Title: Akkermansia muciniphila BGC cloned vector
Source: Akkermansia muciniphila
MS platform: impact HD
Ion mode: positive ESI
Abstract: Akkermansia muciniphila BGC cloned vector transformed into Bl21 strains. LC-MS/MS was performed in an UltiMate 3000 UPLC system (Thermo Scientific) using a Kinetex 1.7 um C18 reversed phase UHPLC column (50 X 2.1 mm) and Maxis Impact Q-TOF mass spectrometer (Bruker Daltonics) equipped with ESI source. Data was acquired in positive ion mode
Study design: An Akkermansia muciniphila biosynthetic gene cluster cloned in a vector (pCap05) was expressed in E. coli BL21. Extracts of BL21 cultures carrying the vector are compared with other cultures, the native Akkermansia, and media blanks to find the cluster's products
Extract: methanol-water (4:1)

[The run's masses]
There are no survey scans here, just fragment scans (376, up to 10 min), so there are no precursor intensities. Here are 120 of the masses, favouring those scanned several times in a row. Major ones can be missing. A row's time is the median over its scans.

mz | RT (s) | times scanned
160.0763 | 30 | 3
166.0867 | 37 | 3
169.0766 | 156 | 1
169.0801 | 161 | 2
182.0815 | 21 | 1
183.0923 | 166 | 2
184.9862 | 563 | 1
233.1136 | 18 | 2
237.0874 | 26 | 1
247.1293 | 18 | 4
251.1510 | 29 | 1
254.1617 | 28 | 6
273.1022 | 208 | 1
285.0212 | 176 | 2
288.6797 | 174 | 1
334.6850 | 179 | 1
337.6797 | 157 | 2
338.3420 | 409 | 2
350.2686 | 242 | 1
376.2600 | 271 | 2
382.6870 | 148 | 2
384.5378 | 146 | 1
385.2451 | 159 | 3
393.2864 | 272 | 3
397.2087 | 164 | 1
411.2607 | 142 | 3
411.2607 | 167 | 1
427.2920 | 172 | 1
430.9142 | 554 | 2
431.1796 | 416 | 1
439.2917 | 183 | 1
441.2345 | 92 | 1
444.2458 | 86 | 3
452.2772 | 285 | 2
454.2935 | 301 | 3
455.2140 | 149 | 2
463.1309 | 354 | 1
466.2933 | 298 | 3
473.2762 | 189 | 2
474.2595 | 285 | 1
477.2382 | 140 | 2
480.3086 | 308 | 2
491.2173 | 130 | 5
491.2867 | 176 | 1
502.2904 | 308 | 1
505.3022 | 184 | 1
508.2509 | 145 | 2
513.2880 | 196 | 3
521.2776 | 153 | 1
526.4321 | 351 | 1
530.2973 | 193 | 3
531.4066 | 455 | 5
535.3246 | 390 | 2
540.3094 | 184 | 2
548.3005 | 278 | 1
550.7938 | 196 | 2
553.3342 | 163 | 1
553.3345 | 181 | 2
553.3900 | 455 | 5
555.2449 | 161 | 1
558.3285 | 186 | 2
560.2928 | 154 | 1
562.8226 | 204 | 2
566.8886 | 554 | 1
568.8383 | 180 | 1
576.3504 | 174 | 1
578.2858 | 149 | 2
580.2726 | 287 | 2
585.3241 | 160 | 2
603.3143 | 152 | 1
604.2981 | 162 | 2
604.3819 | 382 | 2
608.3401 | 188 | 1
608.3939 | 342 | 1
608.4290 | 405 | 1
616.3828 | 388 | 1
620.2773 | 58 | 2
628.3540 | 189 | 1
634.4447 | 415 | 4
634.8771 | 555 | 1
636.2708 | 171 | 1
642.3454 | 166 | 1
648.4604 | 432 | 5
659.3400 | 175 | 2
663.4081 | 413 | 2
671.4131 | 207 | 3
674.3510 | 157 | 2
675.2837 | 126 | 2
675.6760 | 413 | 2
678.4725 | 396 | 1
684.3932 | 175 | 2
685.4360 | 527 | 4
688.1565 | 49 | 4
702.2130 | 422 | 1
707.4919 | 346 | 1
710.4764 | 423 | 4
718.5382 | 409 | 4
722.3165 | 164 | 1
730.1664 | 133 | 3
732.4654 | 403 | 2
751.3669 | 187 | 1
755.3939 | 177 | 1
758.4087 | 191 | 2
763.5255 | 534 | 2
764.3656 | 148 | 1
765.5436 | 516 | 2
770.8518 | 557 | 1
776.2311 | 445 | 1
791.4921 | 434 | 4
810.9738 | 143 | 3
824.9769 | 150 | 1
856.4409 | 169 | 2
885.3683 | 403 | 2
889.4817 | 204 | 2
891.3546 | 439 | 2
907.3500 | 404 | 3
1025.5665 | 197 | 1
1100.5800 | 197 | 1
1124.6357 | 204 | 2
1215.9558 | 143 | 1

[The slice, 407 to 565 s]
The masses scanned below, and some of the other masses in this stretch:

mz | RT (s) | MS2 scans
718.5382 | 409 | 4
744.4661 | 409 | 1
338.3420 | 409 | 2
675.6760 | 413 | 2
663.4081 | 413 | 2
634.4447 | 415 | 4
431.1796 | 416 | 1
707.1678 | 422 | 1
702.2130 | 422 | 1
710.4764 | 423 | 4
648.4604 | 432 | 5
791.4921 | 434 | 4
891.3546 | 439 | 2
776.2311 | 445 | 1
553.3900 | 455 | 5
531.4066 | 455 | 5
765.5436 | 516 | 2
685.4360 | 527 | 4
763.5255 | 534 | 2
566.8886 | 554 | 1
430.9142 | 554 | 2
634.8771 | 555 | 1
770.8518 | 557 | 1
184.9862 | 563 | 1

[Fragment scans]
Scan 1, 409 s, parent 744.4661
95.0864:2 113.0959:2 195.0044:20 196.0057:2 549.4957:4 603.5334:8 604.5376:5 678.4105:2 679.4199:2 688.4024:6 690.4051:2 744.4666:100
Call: Losses from the precursor: C4H8 to 688.4024. By mass alone: 95.0864 C7H11+.

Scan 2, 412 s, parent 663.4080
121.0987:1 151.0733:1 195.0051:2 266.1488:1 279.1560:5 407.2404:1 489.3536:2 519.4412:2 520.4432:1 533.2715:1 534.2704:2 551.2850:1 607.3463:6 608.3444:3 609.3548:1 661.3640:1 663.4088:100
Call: Tentative composition C35H60NaO10+. A better scan would help confirm this.

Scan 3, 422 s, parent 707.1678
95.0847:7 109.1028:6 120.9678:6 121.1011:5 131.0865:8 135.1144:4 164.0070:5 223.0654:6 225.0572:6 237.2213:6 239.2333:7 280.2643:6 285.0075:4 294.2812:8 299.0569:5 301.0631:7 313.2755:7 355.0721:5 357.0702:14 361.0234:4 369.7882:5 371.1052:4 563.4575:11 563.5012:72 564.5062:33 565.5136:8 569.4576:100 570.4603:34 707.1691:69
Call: By mass alone: 131.0865 C10H11+, 121.1011 C9H13+.

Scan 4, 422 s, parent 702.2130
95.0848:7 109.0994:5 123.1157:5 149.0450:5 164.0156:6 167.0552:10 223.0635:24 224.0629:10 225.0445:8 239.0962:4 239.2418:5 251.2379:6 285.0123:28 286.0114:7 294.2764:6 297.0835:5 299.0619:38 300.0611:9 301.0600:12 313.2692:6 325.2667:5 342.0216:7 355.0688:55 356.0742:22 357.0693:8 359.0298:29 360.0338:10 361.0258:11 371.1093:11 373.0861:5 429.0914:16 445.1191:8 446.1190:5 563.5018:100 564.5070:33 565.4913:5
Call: Likely siloxane background ion.

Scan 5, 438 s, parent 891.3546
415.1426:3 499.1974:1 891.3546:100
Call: Likely formula C53H58O7P2 ([M+Na]+, ion C53H58NaO7P2+). This ion alone may not settle the call.

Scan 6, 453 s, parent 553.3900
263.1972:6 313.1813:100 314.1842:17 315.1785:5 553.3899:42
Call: Likely formula C30H58O5S ([M+Na]+, ion C30H58NaO5S+).
Fragment ions: 313.1813 = C15H30NaO3S+; 553.3899 = C30H58NaO5S+ (precursor)
Ranked candidates for C30H58O5S [M+Na]+: 37% Didodecyl 3,3'-sulphinylbispropionate, CCCCCCCCCCCCOC(=O)CC[S+]([O-])CCC(=O)OCCCCCCCCCCCC; 63% other

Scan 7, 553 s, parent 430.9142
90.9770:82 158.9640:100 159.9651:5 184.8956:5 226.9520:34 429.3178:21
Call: Likely salt cluster ion.

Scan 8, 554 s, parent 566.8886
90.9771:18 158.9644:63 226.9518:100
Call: Likely salt cluster ion.

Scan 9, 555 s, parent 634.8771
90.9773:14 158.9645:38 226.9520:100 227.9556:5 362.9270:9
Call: Likely salt cluster ion.

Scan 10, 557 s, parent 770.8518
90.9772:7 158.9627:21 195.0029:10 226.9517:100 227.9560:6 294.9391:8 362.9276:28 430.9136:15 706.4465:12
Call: Likely salt cluster ion. A better scan would help confirm this.

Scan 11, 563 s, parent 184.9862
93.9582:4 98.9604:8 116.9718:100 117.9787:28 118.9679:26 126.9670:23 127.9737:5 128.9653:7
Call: Likely inorganic or metal-containing ion.

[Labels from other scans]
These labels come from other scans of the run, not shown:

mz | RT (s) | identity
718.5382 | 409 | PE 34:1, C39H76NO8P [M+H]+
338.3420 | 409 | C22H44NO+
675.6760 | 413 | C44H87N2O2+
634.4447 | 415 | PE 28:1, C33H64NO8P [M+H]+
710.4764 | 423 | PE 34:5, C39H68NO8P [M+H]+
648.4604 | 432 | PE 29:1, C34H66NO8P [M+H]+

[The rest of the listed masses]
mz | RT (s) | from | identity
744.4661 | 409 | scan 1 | no label
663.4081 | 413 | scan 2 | tentatively C35H60NaO10+
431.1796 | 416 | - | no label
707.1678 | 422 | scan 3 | no label
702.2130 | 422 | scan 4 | probably a siloxane background ion
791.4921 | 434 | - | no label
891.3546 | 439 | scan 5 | probably C53H58O7P2 [M+Na]+
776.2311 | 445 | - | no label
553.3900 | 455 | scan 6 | probably C30H58O5S [M+Na]+
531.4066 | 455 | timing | probably [M+H]+ of the molecule that gives 553.3900 (C30H58O5S)
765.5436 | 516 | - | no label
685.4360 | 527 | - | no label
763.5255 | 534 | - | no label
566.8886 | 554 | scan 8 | probably a salt cluster ion
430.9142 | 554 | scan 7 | probably a salt cluster ion
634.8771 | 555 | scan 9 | probably a salt cluster ion
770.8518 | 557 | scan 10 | probably a salt cluster ion
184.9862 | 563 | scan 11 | probably an inorganic or metal-containing ion

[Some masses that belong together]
- At 455 s, 2 masses probably come from one molecule, C30H58O5S: 553.3900 [M+Na]+ and 531.4066 [M+H]+.